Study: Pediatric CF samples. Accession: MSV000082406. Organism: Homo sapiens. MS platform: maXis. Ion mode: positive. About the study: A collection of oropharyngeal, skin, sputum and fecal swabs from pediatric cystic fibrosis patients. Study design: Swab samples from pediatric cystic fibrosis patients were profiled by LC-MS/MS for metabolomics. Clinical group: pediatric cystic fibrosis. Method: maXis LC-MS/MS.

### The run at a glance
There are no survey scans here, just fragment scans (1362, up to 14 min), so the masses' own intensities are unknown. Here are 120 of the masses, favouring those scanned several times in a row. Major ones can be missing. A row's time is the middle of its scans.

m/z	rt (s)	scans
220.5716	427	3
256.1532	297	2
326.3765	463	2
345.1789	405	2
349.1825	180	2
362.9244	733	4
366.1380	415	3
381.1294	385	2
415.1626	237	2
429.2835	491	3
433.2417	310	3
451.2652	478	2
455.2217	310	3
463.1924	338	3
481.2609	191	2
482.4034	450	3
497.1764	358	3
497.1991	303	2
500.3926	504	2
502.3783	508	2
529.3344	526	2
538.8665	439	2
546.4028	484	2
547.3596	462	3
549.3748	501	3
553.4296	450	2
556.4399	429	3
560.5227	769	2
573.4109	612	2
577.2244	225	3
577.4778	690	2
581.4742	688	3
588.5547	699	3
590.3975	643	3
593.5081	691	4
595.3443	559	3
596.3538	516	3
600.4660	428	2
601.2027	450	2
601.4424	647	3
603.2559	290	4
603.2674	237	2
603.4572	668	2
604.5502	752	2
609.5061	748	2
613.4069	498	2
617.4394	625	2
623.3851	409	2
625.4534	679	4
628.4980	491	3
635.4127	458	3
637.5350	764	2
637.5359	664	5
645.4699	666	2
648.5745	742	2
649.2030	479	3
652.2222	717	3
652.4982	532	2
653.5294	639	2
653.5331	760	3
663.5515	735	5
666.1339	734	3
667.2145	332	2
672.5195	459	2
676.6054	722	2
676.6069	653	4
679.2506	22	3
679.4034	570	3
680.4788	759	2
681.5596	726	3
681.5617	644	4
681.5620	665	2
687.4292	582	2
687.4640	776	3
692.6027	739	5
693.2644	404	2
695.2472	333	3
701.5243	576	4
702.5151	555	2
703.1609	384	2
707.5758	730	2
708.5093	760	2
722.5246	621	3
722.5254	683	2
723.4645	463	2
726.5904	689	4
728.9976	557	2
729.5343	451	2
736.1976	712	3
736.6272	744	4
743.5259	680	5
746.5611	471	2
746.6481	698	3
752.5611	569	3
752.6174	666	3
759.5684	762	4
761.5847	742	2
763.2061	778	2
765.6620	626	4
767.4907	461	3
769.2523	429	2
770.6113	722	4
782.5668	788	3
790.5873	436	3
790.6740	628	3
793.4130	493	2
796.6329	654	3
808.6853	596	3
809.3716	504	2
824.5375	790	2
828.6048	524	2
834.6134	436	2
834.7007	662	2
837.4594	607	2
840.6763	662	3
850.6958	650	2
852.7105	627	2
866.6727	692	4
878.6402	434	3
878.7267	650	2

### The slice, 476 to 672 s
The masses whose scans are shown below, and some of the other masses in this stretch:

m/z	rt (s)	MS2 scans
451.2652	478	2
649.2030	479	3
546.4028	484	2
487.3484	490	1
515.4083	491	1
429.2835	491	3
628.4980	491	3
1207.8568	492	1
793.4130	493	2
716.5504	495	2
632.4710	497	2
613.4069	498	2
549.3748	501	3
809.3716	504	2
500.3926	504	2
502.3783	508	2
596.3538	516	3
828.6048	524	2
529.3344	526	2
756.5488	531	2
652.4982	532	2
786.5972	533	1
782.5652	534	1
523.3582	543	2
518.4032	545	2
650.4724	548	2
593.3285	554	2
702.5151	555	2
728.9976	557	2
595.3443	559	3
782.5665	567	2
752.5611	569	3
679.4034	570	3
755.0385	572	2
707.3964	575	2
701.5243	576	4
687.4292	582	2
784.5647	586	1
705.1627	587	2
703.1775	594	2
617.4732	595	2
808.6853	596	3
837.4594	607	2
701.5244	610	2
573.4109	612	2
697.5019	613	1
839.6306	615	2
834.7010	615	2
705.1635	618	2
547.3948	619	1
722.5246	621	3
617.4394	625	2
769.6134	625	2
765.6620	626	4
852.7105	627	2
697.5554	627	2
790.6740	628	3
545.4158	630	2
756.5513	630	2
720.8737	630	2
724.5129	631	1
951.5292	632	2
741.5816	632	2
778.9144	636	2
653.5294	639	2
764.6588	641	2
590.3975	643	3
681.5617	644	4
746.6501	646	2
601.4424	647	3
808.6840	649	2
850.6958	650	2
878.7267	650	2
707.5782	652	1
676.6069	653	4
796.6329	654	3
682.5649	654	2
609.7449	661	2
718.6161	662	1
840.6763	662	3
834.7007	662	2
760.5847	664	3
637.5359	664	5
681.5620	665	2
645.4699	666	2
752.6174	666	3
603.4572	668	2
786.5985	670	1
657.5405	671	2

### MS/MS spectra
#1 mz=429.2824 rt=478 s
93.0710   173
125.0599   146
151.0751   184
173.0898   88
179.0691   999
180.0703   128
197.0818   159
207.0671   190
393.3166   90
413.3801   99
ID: Best ion formula, uncertain: C23H41O7+. This scan alone may not settle the call. Confidence 0.69.
Fragment ions:
- 179.0691 = C10H11O3+
- 151.0751 = C9H11O2+
- 125.0599 = C7H9O2+

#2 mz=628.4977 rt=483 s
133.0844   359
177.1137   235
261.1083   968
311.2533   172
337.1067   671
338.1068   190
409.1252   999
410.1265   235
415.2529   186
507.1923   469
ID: Best ion formula, uncertain: C32H70NO10+. This scan alone may not settle the call. Much of the strong signal is not assigned to this ion.

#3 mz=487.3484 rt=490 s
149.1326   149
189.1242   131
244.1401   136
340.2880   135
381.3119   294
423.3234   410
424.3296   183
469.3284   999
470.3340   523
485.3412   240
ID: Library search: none. No formula scored well. By mass alone: 149.1326 C11H17+.

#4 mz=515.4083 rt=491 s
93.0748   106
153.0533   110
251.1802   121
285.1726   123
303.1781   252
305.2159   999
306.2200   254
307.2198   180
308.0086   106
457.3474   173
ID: Best ion formula, uncertain: C33H55O4+.

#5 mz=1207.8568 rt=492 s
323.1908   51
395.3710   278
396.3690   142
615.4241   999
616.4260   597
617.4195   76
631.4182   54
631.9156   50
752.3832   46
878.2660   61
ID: Best ion formula, uncertain: C70H120NaO14+. This ion alone may not settle the call. Much of the strong signal is not assigned to this ion.

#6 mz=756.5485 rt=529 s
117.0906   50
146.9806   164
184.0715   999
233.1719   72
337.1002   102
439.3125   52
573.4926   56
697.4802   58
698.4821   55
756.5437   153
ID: Best ion formula, uncertain: C42H79NO8P+. Confidence 0.74. Class: Glycerophospholipids.
Fragment ions:
- 756.5437 = C42H79NO8P+ precursor
- 697.4802 = C39H70O8P+ (C3H9N lost)
- 117.0906 = C6H13O2+

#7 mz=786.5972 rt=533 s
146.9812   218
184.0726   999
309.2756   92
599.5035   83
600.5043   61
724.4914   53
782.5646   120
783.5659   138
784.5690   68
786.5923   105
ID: The ion is C44H85NO8P+. Confidence 0.99. Class: Glycerophospholipids.
Fragment ions:
- 786.5923 = C44H85NO8P+ precursor
- 184.0726 = C5H15NO4P+

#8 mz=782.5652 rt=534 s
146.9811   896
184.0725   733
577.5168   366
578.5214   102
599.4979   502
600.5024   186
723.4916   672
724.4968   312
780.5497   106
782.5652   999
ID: Likely formula C42H82NO8P ([M+Na]+, ion C42H82NNaO8P+). Confidence 0.95. Class: Glycerophospholipids.
Fragment ions:
- 782.5652 = C42H82NNaO8P+ precursor
- 723.4916 = C39H73NaO8P+ (C3H9N lost)
- 599.4979 = C37H68NaO4+
- 146.9811 = C2H5NaO4P+

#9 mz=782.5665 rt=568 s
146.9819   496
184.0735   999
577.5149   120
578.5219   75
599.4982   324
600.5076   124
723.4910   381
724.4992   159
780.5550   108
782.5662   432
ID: The ion is C42H82NNaO8P+. Confidence 1.00. Class: Glycerophospholipids.
Fragment ions:
- 782.5662 = C42H82NNaO8P+ precursor
- 723.4910 = C39H73NaO8P+ (C3H9N lost)
- 599.4982 = C37H68NaO4+
- 146.9819 = C2H5NaO4P+

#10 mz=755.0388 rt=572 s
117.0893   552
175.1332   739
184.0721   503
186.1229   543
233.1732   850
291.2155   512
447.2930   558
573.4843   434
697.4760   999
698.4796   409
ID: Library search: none. No formula scored well.

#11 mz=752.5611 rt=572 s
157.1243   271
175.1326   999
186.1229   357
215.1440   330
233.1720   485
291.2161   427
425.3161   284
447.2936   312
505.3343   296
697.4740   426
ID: Best ion formula, uncertain: C43H79NO7P+. This scan alone may not settle the call.

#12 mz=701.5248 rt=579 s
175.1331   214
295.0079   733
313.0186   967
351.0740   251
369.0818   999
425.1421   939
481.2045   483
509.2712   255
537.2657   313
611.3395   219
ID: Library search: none. No formula scored well.

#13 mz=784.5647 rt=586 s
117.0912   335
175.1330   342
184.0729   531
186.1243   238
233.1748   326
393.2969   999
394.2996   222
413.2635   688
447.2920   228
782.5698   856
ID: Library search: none. No formula scored well. By mass alone: 117.0912 C6H13O2+.

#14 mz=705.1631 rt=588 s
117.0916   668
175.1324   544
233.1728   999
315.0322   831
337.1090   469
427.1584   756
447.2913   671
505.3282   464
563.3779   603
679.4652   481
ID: Best ion formula, uncertain: C30H34NaO18+. This scan alone may not settle the call.

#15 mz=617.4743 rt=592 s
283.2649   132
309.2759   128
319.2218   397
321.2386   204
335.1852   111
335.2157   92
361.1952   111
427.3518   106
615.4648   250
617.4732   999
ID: Best ion formula, uncertain: C36H66NaO6+.

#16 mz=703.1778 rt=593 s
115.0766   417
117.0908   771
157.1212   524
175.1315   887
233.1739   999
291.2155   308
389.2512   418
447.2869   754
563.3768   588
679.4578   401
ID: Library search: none. Tentative formulas, best first: C32H37BrFN4O8+, score 0.81. Top candidate: [M+H]+ of C32H36BrFN4O8. Under C32H37BrFN4O8+: assigned product ions: 233.1739 C12H25O4+, 175.1315 C9H19O3+, 157.1212 C9H17O2+, 117.0908 C6H13O2+.

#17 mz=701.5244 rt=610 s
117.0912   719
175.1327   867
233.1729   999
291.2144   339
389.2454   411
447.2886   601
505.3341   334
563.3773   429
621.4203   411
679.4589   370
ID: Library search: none. No formula scored well. By mass alone: 117.0912 C6H13O2+.

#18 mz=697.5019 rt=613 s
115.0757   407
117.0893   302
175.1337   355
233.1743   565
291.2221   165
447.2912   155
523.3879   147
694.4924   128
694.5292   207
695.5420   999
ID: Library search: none. No formula scored well. By mass alone: 115.0757 C6H11O2+.

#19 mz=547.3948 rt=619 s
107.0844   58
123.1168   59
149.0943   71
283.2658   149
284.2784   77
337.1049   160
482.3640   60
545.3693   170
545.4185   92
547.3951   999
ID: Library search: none. No formula scored well. By mass alone: 123.1168 C9H15+, 107.0844 C8H11+.

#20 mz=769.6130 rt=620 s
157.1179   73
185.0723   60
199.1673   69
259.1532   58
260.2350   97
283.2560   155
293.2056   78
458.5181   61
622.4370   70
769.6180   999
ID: Best ion formula, uncertain: C43H86NaO9+. This ion alone may not settle the call.

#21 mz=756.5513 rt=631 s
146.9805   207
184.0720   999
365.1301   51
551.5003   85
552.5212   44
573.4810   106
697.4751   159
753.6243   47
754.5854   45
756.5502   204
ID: Likely formula C42H78NO8P ([M+H]+, ion C42H79NO8P+). Confidence 0.74. Class: Glycerophospholipids.
Fragment ions:
- 756.5502 = C42H79NO8P+ precursor
- 697.4751 = C39H70O8P+ (C3H9N lost)
- 551.5003 = C35H67O4+
- 184.0720 = C5H15NO4P+

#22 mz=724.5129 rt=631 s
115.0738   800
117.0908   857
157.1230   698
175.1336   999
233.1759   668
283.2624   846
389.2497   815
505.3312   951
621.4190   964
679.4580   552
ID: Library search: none. No formula scored well. Neutral losses: C2H7N to 679.4580. By mass alone: 117.0908 C6H13O2+.

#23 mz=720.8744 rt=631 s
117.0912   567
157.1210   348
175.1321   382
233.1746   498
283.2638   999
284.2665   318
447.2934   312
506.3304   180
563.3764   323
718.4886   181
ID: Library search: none. No formula scored well. By mass alone: 117.0912 C6H13O2+.

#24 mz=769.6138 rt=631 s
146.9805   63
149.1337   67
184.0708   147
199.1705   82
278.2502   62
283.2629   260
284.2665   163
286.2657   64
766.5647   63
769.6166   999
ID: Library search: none. No formula scored well.

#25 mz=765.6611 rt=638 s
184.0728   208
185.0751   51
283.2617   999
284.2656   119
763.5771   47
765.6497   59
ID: Best ion formula, uncertain: C43H90NO9+. What was isolated is the M+1 isotope of that ion. Confidence 0.71.

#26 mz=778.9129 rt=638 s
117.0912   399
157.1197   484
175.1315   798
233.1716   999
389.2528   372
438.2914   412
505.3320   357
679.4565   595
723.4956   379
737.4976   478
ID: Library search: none. No formula scored well. By mass alone: 117.0912 C6H13O2+.

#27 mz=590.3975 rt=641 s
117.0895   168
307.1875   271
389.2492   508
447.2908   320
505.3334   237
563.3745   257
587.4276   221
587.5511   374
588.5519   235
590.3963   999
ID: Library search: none. No formula scored well.

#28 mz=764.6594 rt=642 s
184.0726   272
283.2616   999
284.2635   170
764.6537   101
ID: Tentatively CCCCCCCCCCCCCCCC(=O)OCCOCCOCCOCCOCCOCCOCCOCCCCCCCCCCCCC or a related isomer (C43H86O9, [M+NH4]+). Confidence 0.52.
Fragment ions:
- 764.6537 = C43H90NO9+ precursor
- 283.2616 = C18H35O2+

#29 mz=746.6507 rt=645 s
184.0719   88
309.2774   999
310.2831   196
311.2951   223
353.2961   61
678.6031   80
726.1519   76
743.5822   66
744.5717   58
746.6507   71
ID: Best ion formula, uncertain: C43H88NO8+. This ion alone may not settle the call. Confidence 0.50.
Fragment ions:
- 746.6507 = C43H88NO8+ precursor
- 678.6031 = C42H80NO5+
- 311.2951 = C20H39O2+
- 309.2774 = C20H37O2+

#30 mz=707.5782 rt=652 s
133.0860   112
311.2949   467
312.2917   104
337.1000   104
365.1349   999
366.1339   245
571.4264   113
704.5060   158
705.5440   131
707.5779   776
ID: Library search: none. No formula scored well. By mass alone: 133.0860 C6H13O3+.

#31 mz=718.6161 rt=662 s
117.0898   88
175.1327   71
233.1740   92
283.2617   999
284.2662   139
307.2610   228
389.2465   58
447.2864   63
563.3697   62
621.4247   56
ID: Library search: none. Tentative formulas, best first: C41H84NO8+, score 0.71. Under C41H84NO8+: fragments: 307.2610 C20H35O2+, 283.2617 C18H35O2+, 233.1740 C12H25O4+, 175.1327 C9H19O3+, 117.0898 C6H13O2+.

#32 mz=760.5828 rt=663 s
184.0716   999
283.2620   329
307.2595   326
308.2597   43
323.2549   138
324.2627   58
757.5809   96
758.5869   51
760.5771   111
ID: The ion is C42H83NO8P+. Confidence 1.00. Class: Glycerophospholipids.
Fragment ions:
- 760.5771 = C42H83NO8P+ precursor
- 283.2620 = C18H35O2+

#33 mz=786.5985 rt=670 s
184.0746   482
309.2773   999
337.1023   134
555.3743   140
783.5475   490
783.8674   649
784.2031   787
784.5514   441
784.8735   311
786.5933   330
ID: Best ion formula, uncertain: C44H85NO8P+.

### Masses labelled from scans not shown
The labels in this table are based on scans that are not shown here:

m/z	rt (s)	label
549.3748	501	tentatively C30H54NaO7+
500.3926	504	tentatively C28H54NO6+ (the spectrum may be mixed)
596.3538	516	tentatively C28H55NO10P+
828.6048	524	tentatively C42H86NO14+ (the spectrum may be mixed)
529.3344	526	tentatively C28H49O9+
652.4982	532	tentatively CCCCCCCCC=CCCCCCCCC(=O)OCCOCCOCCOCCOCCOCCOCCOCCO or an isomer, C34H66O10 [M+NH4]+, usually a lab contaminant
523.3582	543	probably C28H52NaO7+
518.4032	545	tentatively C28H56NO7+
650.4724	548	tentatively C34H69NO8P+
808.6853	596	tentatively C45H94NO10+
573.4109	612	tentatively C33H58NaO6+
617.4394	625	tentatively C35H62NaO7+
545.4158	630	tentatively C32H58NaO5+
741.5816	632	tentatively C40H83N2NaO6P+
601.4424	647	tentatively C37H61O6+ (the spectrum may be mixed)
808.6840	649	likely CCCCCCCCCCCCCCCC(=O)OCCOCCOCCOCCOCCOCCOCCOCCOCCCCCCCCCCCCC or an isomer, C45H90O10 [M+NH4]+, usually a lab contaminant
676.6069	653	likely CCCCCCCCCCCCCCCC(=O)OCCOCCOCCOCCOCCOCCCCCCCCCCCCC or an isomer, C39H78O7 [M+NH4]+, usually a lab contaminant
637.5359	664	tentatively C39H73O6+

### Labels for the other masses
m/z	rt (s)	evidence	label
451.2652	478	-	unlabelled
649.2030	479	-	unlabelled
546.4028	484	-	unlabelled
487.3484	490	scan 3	unlabelled
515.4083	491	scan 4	tentatively C33H55O4+
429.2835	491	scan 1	tentatively C23H41O7+
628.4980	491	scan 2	tentatively C32H70NO10+ (the spectrum may be mixed)
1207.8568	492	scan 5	tentatively C70H120NaO14+ (the spectrum may be mixed)
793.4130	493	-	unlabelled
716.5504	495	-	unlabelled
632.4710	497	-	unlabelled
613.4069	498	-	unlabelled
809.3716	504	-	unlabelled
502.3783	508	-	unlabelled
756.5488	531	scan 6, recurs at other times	tentatively C42H79NO8P+ (perhaps background, or a peak's tail)
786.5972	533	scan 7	C44H85NO8P+
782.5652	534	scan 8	probably C42H82NO8P [M+Na]+
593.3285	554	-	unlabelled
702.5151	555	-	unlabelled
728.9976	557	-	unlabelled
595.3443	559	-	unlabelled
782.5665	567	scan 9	C42H82NNaO8P+
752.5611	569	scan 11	tentatively C43H79NO7P+
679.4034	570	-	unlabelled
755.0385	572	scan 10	unlabelled
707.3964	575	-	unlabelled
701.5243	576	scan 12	unlabelled
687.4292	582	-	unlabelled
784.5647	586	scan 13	unlabelled
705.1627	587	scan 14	tentatively C30H34NaO18+
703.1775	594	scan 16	unlabelled
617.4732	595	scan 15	tentatively C36H66NaO6+
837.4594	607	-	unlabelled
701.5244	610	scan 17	unlabelled
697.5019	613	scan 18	unlabelled
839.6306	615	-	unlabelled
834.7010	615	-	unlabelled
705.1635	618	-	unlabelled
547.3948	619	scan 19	unlabelled
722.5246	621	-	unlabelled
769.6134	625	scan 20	tentatively C43H86NaO9+
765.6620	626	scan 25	perhaps an isotope peak of C43H90NO9+
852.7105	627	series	probably a PEG-type polymer or detergent, one of a series with steps of C2H4O
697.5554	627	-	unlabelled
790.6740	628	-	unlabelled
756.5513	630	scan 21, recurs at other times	probably C42H78NO8P [M+H]+ (perhaps background, or a peak's tail)
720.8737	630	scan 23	unlabelled
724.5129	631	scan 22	unlabelled
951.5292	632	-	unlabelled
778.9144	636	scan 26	unlabelled
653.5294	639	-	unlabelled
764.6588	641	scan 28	tentatively CCCCCCCCCCCCCCCC(=O)OCCOCCOCCOCCOCCOCCOCCOCCCCCCCCCCCCC or an isomer, C43H86O9 [M+NH4]+, usually a lab contaminant
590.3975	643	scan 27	unlabelled
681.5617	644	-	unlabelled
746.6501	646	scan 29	tentatively C43H88NO8+
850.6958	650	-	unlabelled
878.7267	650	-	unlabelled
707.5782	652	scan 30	unlabelled
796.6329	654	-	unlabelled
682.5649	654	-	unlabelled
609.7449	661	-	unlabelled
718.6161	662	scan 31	unlabelled
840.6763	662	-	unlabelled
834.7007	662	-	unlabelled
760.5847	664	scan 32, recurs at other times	C42H83NO8P+ (perhaps background, or a peak's tail)
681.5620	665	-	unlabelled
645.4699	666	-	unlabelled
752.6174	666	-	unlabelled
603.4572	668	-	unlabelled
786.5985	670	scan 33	tentatively C44H85NO8P+
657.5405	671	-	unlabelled